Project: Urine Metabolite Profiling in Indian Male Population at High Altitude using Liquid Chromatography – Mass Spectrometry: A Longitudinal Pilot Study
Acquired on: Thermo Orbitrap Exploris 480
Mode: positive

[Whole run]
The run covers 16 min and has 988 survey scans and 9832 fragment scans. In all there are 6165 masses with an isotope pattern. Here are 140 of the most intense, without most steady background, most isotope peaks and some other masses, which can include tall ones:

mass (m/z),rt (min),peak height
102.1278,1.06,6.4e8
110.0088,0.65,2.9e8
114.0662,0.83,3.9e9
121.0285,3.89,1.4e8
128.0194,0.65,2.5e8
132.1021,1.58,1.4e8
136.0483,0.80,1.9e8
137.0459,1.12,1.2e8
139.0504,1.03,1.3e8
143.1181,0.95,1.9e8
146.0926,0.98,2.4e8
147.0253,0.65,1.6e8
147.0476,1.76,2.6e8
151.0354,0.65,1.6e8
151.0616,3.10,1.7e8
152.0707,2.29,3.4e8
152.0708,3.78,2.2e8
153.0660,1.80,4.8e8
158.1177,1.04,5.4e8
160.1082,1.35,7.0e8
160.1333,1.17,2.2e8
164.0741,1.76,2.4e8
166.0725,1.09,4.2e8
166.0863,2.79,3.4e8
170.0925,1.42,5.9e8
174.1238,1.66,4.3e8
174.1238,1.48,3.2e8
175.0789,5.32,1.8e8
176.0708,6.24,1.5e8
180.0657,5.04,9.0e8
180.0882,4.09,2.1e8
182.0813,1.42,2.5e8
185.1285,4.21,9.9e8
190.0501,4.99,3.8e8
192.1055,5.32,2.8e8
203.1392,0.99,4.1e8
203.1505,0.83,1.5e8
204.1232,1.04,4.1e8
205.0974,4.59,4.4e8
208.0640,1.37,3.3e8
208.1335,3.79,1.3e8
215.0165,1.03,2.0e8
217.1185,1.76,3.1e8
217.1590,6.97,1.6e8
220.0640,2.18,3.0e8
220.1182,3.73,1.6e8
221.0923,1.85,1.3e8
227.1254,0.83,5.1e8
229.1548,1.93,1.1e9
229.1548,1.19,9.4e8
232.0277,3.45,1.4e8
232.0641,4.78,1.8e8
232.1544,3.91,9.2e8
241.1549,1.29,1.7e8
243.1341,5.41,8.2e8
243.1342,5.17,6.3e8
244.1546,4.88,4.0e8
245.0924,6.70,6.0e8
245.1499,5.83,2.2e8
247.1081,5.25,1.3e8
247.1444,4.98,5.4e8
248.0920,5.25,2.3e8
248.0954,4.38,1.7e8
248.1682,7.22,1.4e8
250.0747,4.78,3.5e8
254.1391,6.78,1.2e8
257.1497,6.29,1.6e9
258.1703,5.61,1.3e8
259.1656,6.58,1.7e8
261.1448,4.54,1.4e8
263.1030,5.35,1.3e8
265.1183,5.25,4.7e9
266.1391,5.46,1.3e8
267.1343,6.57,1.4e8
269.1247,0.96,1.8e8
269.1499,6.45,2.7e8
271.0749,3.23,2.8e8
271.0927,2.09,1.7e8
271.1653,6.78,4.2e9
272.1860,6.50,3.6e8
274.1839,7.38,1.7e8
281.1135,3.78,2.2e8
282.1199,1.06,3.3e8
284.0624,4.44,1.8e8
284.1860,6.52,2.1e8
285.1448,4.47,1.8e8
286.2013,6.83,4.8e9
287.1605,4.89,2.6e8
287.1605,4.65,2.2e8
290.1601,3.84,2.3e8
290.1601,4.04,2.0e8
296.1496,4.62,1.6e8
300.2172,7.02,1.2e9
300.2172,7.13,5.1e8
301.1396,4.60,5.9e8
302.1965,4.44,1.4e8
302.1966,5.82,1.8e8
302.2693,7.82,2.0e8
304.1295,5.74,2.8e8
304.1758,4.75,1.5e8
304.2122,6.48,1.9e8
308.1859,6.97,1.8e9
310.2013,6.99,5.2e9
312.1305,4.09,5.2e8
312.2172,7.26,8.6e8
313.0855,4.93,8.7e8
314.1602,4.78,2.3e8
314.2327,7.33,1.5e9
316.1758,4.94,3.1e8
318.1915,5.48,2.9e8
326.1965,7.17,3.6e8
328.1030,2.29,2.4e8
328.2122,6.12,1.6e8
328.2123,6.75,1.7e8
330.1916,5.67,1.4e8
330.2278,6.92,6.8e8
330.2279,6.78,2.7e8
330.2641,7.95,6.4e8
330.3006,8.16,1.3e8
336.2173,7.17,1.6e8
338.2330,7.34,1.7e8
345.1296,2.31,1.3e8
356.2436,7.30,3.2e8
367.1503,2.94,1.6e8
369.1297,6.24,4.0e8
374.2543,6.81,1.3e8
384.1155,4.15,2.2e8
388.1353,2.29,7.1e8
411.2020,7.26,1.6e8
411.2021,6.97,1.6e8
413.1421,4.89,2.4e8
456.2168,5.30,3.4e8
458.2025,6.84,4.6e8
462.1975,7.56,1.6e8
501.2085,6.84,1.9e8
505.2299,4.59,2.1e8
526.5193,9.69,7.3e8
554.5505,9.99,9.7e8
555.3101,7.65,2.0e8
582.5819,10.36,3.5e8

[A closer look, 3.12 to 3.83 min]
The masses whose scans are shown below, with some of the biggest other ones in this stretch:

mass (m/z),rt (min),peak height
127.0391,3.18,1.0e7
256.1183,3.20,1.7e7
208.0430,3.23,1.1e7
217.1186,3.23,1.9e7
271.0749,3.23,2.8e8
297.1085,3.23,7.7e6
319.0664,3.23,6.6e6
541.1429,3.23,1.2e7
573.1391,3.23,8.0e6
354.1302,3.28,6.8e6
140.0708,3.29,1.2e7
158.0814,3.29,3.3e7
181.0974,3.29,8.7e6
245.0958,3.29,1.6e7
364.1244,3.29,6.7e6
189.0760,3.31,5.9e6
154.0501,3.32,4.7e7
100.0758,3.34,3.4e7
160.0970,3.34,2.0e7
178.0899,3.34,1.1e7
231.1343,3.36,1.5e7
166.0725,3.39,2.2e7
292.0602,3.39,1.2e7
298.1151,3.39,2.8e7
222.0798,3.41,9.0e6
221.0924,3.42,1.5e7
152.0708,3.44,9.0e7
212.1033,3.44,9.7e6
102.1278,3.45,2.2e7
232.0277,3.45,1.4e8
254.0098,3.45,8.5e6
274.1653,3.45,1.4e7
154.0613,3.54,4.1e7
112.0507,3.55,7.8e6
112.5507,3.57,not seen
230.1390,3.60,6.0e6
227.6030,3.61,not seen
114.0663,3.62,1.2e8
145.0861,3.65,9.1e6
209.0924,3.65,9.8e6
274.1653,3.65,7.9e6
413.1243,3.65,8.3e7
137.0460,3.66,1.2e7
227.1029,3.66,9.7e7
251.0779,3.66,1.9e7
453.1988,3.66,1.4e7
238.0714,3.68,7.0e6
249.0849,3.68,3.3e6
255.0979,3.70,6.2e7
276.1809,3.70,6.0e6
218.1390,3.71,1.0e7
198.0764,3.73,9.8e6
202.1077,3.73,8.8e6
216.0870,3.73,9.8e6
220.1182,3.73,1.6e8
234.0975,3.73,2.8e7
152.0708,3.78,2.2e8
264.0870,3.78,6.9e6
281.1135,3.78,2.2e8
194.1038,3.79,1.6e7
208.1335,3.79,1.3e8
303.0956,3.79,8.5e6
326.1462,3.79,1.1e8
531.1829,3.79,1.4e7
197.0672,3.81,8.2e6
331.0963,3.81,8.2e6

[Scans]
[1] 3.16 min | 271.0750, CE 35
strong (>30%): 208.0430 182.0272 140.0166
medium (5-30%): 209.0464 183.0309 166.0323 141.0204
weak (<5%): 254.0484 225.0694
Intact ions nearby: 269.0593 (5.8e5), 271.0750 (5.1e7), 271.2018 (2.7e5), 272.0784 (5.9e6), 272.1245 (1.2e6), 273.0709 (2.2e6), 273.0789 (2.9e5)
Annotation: Likely 3-(Cystein-S-yl)paracetamol, CC(=O)Nc1ccc(O)c(SCC(N)C(=O)O)c1 (C11H14N2O4S, [M+H]+).
Structure candidates for C11H14N2O4S [M+H]+, most likely first: 3-(Cystein-S-yl)paracetamol, CC(=O)Nc1ccc(O)c(SCC(N)C(=O)O)c1: 0.76; none of these: 0.24
Peak assignments: m/z 140.0166 C6H6NOS+; m/z 166.0323 C8H8NOS+; m/z 182.0272 C8H8NO2S+ from *Sc1cc(NC(C)=O)ccc1O; m/z 208.0430 C10H10NO2S+

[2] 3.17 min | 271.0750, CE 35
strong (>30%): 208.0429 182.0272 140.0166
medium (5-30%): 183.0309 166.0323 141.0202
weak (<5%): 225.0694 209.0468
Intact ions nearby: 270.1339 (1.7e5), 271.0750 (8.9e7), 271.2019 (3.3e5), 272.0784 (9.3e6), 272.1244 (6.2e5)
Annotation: Likely 3-(Cystein-S-yl)paracetamol, CC(=O)Nc1ccc(O)c(SCC(N)C(=O)O)c1 (C11H14N2O4S, [M+H]+). Likely class: Carboxylic acids and derivatives.
Structure candidates for C11H14N2O4S [M+H]+, most likely first: 3-(Cystein-S-yl)paracetamol, CC(=O)Nc1ccc(O)c(SCC(N)C(=O)O)c1: 0.76; none of these: 0.24
Peak assignments: m/z 140.0166 C6H6NOS+; m/z 166.0323 C8H8NOS+; m/z 182.0272 C8H8NO2S+ from *Sc1cc(NC(C)=O)ccc1O; m/z 208.0429 C10H10NO2S+

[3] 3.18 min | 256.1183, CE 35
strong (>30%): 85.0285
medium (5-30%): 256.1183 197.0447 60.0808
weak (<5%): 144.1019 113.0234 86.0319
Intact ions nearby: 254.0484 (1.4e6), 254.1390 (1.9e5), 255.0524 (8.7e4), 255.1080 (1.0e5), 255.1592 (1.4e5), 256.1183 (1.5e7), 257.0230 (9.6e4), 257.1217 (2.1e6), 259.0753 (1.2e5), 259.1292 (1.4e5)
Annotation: The ion is C12H18NO5+.
Peak assignments: m/z 60.0808 C3H10N+; m/z 85.0285 C4H5O2+; m/z 197.0447 C9H9O5+; m/z 256.1183 C12H18NO5+ (precursor)

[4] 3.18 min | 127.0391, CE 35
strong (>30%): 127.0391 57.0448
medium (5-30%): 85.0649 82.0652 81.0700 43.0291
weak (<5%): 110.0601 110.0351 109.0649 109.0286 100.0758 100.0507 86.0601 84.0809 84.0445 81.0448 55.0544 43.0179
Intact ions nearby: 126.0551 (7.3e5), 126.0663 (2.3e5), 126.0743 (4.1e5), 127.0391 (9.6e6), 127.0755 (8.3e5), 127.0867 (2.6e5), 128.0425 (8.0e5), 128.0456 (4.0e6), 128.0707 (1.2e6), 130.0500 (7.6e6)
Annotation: Best ion formula, uncertain: C6H7O3+.

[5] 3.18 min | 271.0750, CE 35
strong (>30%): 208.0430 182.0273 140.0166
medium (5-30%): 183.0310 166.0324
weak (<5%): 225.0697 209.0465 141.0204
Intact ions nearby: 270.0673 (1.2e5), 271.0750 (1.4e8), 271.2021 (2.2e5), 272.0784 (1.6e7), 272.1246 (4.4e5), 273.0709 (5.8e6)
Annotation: Likely 3-(Cystein-S-yl)paracetamol, CC(=O)Nc1ccc(O)c(SCC(N)C(=O)O)c1 (C11H14N2O4S, [M+H]+).
Structure candidates for C11H14N2O4S [M+H]+, most likely first: 3-(Cystein-S-yl)paracetamol, CC(=O)Nc1ccc(O)c(SCC(N)C(=O)O)c1: 0.76; none of these: 0.24
Peak assignments: m/z 140.0166 C6H6NOS+; m/z 166.0324 C8H8NOS+; m/z 182.0273 C8H8NO2S+ from *Sc1cc(NC(C)=O)ccc1O; m/z 208.0430 C10H10NO2S+

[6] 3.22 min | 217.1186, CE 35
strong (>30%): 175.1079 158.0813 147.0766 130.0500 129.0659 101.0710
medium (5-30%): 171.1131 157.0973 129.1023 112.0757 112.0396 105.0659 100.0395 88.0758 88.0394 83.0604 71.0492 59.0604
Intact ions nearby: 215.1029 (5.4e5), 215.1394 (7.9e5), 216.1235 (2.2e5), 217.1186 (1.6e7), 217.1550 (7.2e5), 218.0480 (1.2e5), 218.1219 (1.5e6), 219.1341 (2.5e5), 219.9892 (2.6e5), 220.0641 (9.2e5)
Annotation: Likely formula C9H16N2O4 ([M+H]+, ion C9H17N2O4+).
Peak assignments: m/z 59.0604 C2H7N2+; m/z 71.0492 C4H7O+; m/z 83.0604 C4H7N2+; m/z 88.0394 C3H6NO2+; m/z 88.0758 C4H10NO+; m/z 100.0395 C4H6NO2+; m/z 101.0710 C4H9N2O+; m/z 105.0659 C3H9N2O2+; m/z 112.0396 C5H6NO2+; m/z 112.0757 C6H10NO+; m/z 129.0659 C5H9N2O2+; m/z 129.1023 C6H13N2O+; m/z 130.0500 C5H8NO3+; m/z 147.0766 C5H11N2O3+; m/z 157.0973 C7H13N2O2+; m/z 158.0813 C7H12NO3+; m/z 171.1131 C8H15N2O2+; m/z 175.1079 C7H15N2O3+

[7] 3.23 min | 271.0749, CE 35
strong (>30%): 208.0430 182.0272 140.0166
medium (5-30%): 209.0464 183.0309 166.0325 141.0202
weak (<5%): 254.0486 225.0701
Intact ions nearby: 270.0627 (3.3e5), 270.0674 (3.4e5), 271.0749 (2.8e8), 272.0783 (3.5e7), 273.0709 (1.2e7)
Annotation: The ion is C11H15N2O4S+. Likely class: Carboxylic acids and derivatives.
Peak assignments: m/z 140.0166 C6H6NOS+; m/z 166.0325 C8H8NOS+; m/z 182.0272 C8H8NO2S+; m/z 208.0430 C10H10NO2S+

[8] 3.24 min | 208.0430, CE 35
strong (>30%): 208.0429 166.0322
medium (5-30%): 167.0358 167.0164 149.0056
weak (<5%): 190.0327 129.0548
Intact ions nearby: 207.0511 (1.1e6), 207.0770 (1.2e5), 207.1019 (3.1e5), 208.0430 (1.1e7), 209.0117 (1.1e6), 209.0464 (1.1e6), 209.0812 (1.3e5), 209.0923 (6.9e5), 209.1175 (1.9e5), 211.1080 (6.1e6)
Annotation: Elutes with scan 1, which has this ion among its fragments, so it may be a piece formed before the scan. Going by this scan only: The ion is C10H10NO2S+.
Peak assignments: m/z 149.0056 C8H5OS+; m/z 166.0322 C8H8NOS+; m/z 167.0164 C8H7O2S+; m/z 208.0429 C10H10NO2S+ (precursor)

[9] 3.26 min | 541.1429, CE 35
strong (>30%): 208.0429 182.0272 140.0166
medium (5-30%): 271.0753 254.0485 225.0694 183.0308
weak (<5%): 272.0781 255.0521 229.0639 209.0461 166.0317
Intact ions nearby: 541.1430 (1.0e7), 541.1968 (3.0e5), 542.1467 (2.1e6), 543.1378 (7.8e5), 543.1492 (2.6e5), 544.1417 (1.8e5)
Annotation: Elutes with scan 1, and the two masses fit one molecule, C11H14N2O4S, as [M+H]+ there and [2M+H]+ here. That would make the ion C22H29N4O8S2+.
Peak assignments: m/z 140.0166 C6H6NOS+; m/z 182.0272 C8H8NO2S+; m/z 208.0429 C10H10NO2S+; m/z 254.0485 C11H12NO4S+

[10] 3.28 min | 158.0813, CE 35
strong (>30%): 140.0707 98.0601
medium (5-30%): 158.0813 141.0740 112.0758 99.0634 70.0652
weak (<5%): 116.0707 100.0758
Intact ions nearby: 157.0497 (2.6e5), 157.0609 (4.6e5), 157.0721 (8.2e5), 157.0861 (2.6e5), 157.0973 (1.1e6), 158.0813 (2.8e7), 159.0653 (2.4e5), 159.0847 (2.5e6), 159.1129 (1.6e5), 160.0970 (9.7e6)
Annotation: The ion is C7H12NO3+.
Peak assignments: m/z 70.0652 C4H8N+; m/z 98.0601 C5H8NO+; m/z 112.0758 C6H10NO+; m/z 140.0707 C7H10NO2+; m/z 158.0813 C7H12NO3+ (precursor)

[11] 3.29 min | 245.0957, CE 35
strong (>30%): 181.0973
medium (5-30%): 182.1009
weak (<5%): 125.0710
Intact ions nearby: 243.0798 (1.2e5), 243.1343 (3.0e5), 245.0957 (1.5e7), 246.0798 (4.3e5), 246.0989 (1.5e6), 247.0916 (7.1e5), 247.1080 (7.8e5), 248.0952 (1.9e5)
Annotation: [M+H]+ of C10H16N2O3S; a weak lead is Cyclo(L-Pro-OMet), C[S+]([O-])CCC1NC(=O)C2CCCN2C1=O or something close to it. Likely class: Carboxylic acids and derivatives.
Peak assignments: m/z 181.0973 C9H13N2O2+

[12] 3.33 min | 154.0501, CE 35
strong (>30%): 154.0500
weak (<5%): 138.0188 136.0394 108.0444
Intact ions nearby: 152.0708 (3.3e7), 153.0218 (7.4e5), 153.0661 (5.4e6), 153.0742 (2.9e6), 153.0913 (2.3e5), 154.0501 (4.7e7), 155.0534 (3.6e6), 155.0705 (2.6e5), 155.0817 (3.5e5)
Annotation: Likely formula C7H7NO3 ([M+H]+, ion C7H8NO3+).
Structure candidates for C7H7NO3 [M+H]+, most likely first: 5-Aminosalicylic acid, Nc1ccc(O)c(C(=O)O)c1: 0.16; 3-Hydroxyanthranilic acid, Nc1c(O)cccc1C(=O)O: 0.09; 3-amino-4-hydroxybenzoic acid, Nc1cc(C(=O)O)ccc1O: 0.04; none of these: 0.71
Peak assignments: m/z 108.0444 C6H6NO+; m/z 136.0394 C7H6NO2+; m/z 138.0188 C6H4NO3+; m/z 154.0500 C7H8NO3+ (precursor)

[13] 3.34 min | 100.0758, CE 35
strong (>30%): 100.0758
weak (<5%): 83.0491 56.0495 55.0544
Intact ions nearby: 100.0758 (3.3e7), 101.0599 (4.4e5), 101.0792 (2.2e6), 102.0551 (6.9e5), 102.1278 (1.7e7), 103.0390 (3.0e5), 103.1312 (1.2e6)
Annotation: The ion is C5H10NO+.
Peak assignments: m/z 55.0544 C4H7+; m/z 56.0495 C3H6N+; m/z 83.0491 C5H7O+; m/z 100.0758 C5H10NO+ (precursor)

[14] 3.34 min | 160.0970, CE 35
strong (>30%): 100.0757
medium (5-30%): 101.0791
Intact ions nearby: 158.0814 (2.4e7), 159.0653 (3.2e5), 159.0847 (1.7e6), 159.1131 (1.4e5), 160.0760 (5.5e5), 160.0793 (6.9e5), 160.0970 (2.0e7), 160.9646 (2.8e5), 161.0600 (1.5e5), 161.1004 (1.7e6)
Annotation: Likely formula C7H13NO3 ([M+H]+, ion C7H14NO3+).
Structure candidates for C7H13NO3 [M+H]+, most likely first: C2:0 N-Acyl 5-aminovaleric acid, CC(=O)NCCCCC(=O)O: 0.36; none of these: 0.64
Peak assignments: m/z 100.0757 C5H10NO+

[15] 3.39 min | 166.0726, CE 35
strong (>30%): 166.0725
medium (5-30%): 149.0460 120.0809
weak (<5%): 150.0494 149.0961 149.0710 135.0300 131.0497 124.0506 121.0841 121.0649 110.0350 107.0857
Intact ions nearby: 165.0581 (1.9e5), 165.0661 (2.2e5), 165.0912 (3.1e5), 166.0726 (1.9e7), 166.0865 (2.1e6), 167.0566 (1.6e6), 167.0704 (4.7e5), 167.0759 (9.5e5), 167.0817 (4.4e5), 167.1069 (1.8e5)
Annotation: The ion is C6H8N5O+.

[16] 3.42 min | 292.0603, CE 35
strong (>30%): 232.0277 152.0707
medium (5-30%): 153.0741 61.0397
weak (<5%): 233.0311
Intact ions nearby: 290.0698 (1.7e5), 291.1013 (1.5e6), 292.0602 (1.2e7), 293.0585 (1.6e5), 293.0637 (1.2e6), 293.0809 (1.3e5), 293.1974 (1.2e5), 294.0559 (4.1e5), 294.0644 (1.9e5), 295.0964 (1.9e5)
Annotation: Best ion formula, uncertain: C9H14N3O6S+.
Peak assignments: m/z 152.0707 C8H10NO2+; m/z 232.0277 C8H10NO5S+

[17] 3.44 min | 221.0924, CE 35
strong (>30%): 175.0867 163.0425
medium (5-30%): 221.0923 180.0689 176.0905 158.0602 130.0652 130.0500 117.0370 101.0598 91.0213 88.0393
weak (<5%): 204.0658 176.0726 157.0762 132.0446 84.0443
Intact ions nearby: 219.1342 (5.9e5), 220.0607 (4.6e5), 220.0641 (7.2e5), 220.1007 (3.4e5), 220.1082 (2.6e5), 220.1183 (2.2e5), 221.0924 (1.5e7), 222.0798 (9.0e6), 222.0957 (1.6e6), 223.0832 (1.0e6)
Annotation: Tentatively Oxindolylalanine, NC(CC1C(=O)Nc2ccccc21)C(=O)O (C11H12N2O3, [M+H]+).
Structure candidates for C11H12N2O3 [M+H]+, most likely first: Oxindolylalanine, NC(CC1C(=O)Nc2ccccc21)C(=O)O: 0.64; O=C(O)C1CC2c3ccccc3NOC2N1: 0.05; none of these: 0.31
Peak assignments: m/z 84.0443 C4H6NO+; m/z 88.0393 C3H6NO2+; m/z 101.0598 C5H9O2+; m/z 130.0500 C5H8NO3+; m/z 130.0652 C9H8N+; m/z 157.0762 C10H9N2+; m/z 158.0602 C10H8NO+; m/z 175.0867 C10H11N2O+; m/z 221.0923 C11H13N2O3+ (precursor)

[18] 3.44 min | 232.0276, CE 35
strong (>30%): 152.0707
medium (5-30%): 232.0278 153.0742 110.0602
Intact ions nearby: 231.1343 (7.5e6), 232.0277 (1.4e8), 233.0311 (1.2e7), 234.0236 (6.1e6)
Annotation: C8H9NO5S, seen as [M+H]+; assigned to Paracetamol sulfate, CC(=O)Nc1ccc(OS(=O)(=O)O)cc1.
Structure candidates for C8H9NO5S [M+H]+, most likely first: Paracetamol sulfate, CC(=O)Nc1ccc(OS(=O)(=O)O)cc1: 0.91; none of these: 0.09
Peak assignments: m/z 110.0602 C6H8NO+; m/z 152.0707 C8H10NO2+ from *Oc1ccc(NC(C)=O)cc1; m/z 232.0278 C8H10NO5S+ (precursor)

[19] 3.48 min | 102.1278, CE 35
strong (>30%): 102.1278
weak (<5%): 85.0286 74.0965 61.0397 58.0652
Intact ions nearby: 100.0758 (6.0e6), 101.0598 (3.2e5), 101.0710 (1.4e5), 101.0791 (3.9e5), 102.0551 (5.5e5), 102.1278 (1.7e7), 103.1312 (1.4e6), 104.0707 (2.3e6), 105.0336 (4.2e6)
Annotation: Likely formula C6H15N ([M+H]+, ion C6H16N+).
Structure candidates for C6H15N [M+H]+, most likely first: Triethylamine, CCN(CC)CC: 0.41; hexylamine, CCCCCCN: 0.15; 1,3-Dimethylbutylamine, CC(C)CC(C)N: 0.03; none of these: 0.41
Peak assignments: m/z 58.0652 C3H8N+; m/z 74.0965 C4H12N+; m/z 102.1278 C6H16N+ (precursor)

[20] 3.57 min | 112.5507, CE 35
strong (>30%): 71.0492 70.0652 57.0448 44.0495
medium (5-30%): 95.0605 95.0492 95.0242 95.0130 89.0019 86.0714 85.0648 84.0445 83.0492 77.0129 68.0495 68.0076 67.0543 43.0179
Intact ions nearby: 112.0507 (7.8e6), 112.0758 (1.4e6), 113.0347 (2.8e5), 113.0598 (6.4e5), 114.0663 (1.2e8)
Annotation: Not annotated.

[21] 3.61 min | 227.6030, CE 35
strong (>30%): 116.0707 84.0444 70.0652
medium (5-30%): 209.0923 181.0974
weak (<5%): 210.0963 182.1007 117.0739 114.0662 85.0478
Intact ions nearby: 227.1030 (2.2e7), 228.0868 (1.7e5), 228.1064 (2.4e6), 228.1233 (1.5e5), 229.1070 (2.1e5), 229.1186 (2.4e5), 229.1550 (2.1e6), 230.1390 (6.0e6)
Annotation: No annotation.

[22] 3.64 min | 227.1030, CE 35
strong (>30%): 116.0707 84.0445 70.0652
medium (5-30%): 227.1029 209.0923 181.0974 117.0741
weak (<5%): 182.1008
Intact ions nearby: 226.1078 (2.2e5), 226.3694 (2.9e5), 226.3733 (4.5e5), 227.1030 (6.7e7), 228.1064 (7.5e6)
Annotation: C10H14N2O4, seen as [M+H]+. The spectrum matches PyroGlu-Pro, O=C1CCC(C(=O)N2CCCC2C(=O)O)N1 (MSI level 2). A positional isomer or stereoisomer could give the same spectrum.
Peak assignments: m/z 70.0652 C4H8N+ pyrrolinium (proline/pyrrolidine immonium); m/z 84.0445 C4H6NO+ from *C1CCC(=O)N1; m/z 116.0707 C5H10NO2+; m/z 181.0974 C9H13N2O2+; m/z 209.0923 C10H13N2O3+; m/z 227.1029 C10H15N2O4+ (precursor)

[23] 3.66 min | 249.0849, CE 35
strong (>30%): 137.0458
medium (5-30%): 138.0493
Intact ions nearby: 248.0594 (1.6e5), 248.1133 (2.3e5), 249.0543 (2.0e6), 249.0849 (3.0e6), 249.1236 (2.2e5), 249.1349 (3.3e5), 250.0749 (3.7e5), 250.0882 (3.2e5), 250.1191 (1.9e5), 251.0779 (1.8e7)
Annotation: Appears at about the same time as scan 22, and together they fit one molecule, C10H14N2O4, as [M+H]+ there and [M+Na]+ here. [M+Na]+ of C10H14N2O4; a weak lead is PyroGlu-Pro, O=C1CCC(C(=O)N2CCCC2C(=O)O)N1 or something close to it. This ion alone may not settle the call.

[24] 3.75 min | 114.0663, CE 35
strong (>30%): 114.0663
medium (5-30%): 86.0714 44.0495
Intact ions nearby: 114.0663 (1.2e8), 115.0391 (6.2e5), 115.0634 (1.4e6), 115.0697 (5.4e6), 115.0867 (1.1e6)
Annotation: Likely Creatinine, CN1CC(=O)NC1=N (C4H7N3O, [M+H]+).
Structure candidates for C4H7N3O [M+H]+, most likely first: Creatinine, CN1CC(=O)NC1=N: 0.85; none of these: 0.15
Peak assignments: m/z 44.0495 C2H6N+; m/z 86.0714 C3H8N3+; m/z 114.0663 C4H8N3O+ (precursor)

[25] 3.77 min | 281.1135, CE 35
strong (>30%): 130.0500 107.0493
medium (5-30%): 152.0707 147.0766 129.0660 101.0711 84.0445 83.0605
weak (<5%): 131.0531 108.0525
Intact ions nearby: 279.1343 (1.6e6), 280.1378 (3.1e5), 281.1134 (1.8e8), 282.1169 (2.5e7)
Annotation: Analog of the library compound (NC(=O)CCC(NC(=O)CCc1ccccc1)C(=O)O); mass difference +1.9793, +O -CH2. Likely C13H16N2O5, observed as [M+H]+.
Peak assignments: m/z 83.0605 C4H7N2+; m/z 84.0445 C4H6NO+; m/z 101.0711 C4H9N2O+; m/z 107.0493 C7H7O+; m/z 129.0660 C5H9N2O2+; m/z 130.0500 C5H8NO3+; m/z 147.0766 C5H11N2O3+; m/z 152.0707 C8H10NO2+

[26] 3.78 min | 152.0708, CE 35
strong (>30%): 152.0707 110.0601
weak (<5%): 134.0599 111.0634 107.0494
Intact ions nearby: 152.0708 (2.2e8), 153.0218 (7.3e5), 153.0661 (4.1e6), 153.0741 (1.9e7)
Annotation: Appears at about the same time as scan 25, which has this ion among its fragments, so it may be a piece broken off in the ion source. Without that clue: The ion is C8H10NO2+. May be an in-source fragment.
Peak assignments: m/z 110.0601 C6H8NO+; m/z 152.0707 C8H10NO2+ (precursor)

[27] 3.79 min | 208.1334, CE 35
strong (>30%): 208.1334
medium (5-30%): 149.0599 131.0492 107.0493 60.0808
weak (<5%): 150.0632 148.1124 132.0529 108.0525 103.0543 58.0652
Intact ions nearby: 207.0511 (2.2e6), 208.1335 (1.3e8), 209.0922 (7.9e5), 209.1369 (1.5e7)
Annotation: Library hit: Phenylalanine betaine; C12H17NO2; [M+H]+; C[N+](C)(C)C(Cc1ccccc1)C(=O)[O-]. Stereochemistry is not determined.
Peak assignments: m/z 60.0808 C3H10N+ protonated trimethylamine; m/z 107.0493 C7H7O+; m/z 131.0492 C9H7O+; m/z 149.0599 C9H9O2+; m/z 208.1334 C12H18NO2+ (precursor)

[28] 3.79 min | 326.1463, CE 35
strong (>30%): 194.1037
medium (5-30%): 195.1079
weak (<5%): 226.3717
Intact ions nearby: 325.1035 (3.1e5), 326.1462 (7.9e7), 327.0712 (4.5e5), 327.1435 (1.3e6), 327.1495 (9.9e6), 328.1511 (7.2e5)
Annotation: Best ion formula, uncertain: C13H20N5O5+.
Peak assignments: m/z 194.1037 C8H12N5O+

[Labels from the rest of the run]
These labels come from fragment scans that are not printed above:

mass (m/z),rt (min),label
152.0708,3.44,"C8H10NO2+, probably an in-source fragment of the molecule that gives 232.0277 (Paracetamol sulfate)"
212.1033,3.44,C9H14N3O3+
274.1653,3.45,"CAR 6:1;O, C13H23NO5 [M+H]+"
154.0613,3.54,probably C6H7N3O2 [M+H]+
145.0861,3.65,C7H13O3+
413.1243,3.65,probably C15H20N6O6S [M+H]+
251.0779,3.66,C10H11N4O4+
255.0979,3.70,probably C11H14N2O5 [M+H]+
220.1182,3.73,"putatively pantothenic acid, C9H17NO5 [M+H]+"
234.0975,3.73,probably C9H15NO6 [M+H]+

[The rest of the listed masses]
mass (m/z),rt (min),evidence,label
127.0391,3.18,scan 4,tentatively C6H7O3+
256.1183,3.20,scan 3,C12H18NO5+
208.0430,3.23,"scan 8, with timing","C10H10NO2S+, probably an in-source fragment of the molecule that gives 271.0749 (likely 3-(Cystein-S-yl)paracetamol)"
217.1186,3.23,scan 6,probably C9H16N2O4 [M+H]+
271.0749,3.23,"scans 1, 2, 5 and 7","likely 3-(Cystein-S-yl)paracetamol, C11H14N2O4S [M+H]+"
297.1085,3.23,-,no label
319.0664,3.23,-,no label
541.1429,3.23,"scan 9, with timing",probably [2M+H]+ of the molecule that gives 271.0749 (likely 3-(Cystein-S-yl)paracetamol)
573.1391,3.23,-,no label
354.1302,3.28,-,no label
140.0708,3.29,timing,probably an in-source fragment of the molecule that gives 158.0814 (C7H12NO3+)
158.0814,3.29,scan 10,C7H12NO3+
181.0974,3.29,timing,probably an in-source fragment of the molecule that gives 245.0958 (tentatively Cyclo(L-Pro-OMet) or an isomer)
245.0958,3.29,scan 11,"tentatively Cyclo(L-Pro-OMet) or an isomer, C10H16N2O3S [M+H]+"
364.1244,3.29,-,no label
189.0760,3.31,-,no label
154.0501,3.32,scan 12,probably C7H7NO3 [M+H]+
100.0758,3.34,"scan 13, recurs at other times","C5H10NO+ (perhaps background, or a peak's tail)"
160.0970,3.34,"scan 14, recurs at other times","probably C7H13NO3 [M+H]+ (perhaps background, or a peak's tail)"
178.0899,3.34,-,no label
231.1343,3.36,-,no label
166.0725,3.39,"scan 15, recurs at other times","probably C6H8N5O+ (perhaps background, or a peak's tail)"
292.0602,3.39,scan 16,tentatively C9H14N3O6S+
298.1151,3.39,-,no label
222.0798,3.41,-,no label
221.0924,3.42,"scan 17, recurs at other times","tentatively Oxindolylalanine, C11H12N2O3 [M+H]+ (perhaps background, or a peak's tail)"
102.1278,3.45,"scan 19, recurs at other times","probably C6H15N [M+H]+ (perhaps background, or a peak's tail)"
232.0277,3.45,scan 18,"Paracetamol sulfate, C8H9NO5S [M+H]+"
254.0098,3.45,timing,probably [M+Na]+ of the molecule that gives 232.0277 (Paracetamol sulfate)
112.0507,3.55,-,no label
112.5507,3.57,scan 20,no label
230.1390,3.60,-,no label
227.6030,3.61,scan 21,no label
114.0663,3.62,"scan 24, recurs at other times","likely Creatinine, C4H7N3O [M+H]+ (perhaps background, or a peak's tail)"
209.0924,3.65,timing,probably [M+H-H2O]+ of the molecule that gives 227.1029 (putatively PyroGlu-Pro)
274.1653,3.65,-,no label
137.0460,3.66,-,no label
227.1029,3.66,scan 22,"putatively PyroGlu-Pro, C10H14N2O4 [M+H]+"
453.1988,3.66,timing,probably [2M+H]+ of the molecule that gives 227.1029 (putatively PyroGlu-Pro)
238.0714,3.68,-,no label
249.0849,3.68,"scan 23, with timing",probably [M+Na]+ of the molecule that gives 227.1029 (putatively PyroGlu-Pro)
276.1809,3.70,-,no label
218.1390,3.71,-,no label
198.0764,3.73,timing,probably [M+H-2H2O]+ of the molecule that gives 234.0975 (C9H15NO6)
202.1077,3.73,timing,probably [M+H-H2O]+ of the molecule that gives 220.1182 (putatively pantothenic acid)
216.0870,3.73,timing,probably [M+H-H2O]+ of the molecule that gives 234.0975 (C9H15NO6)
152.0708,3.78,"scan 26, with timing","C8H10NO2+, probably an in-source fragment of the molecule that gives 281.1135 (C13H16N2O5)"
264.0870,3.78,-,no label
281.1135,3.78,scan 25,probably C13H16N2O5 [M+H]+
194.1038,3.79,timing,probably an in-source fragment of the molecule that gives 326.1462 (tentatively C13H20N5O5+)
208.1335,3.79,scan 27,"putatively Phenylalanine betaine, C12H17NO2 [M+H]+"
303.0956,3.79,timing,probably [M+Na]+ of the molecule that gives 281.1135 (C13H16N2O5)
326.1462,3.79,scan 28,tentatively C13H20N5O5+
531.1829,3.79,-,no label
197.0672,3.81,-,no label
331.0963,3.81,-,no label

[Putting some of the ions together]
- At 3.23 min, 3 masses probably come from one molecule, likely 3-(Cystein-S-yl)paracetamol (C11H14N2O4S): 271.0749 [M+H]+, 541.1429 [2M+H]+ and 208.0430 fragment.
- At 3.29 min, 2 masses probably come from one molecule, tentatively Cyclo(L-Pro-OMet) or an isomer (C10H16N2O3S): 245.0958 [M+H]+ and 181.0974 fragment.
- At 3.45 min, 3 masses probably come from one molecule, Paracetamol sulfate (C8H9NO5S): 232.0277 [M+H]+, 254.0098 [M+Na]+ and 152.0708 fragment.
- At 3.66 min, 4 masses probably come from one molecule, putatively PyroGlu-Pro (C10H14N2O4): 227.1029 [M+H]+, 249.0849 [M+Na]+, 209.0924 [M+H-H2O]+ and 453.1988 [2M+H]+.
- At 3.73 min, 2 masses probably come from one molecule, putatively pantothenic acid (C9H17NO5): 220.1182 [M+H]+ and 202.1077 [M+H-H2O]+.
- At 3.73 min, 3 masses probably come from one molecule, C9H15NO6: 234.0975 [M+H]+, 216.0870 [M+H-H2O]+ and 198.0764 [M+H-2H2O]+.
- At 3.78 min, 3 masses probably come from one molecule, C13H16N2O5: 281.1135 [M+H]+, 303.0956 [M+Na]+ and 152.0708 fragment.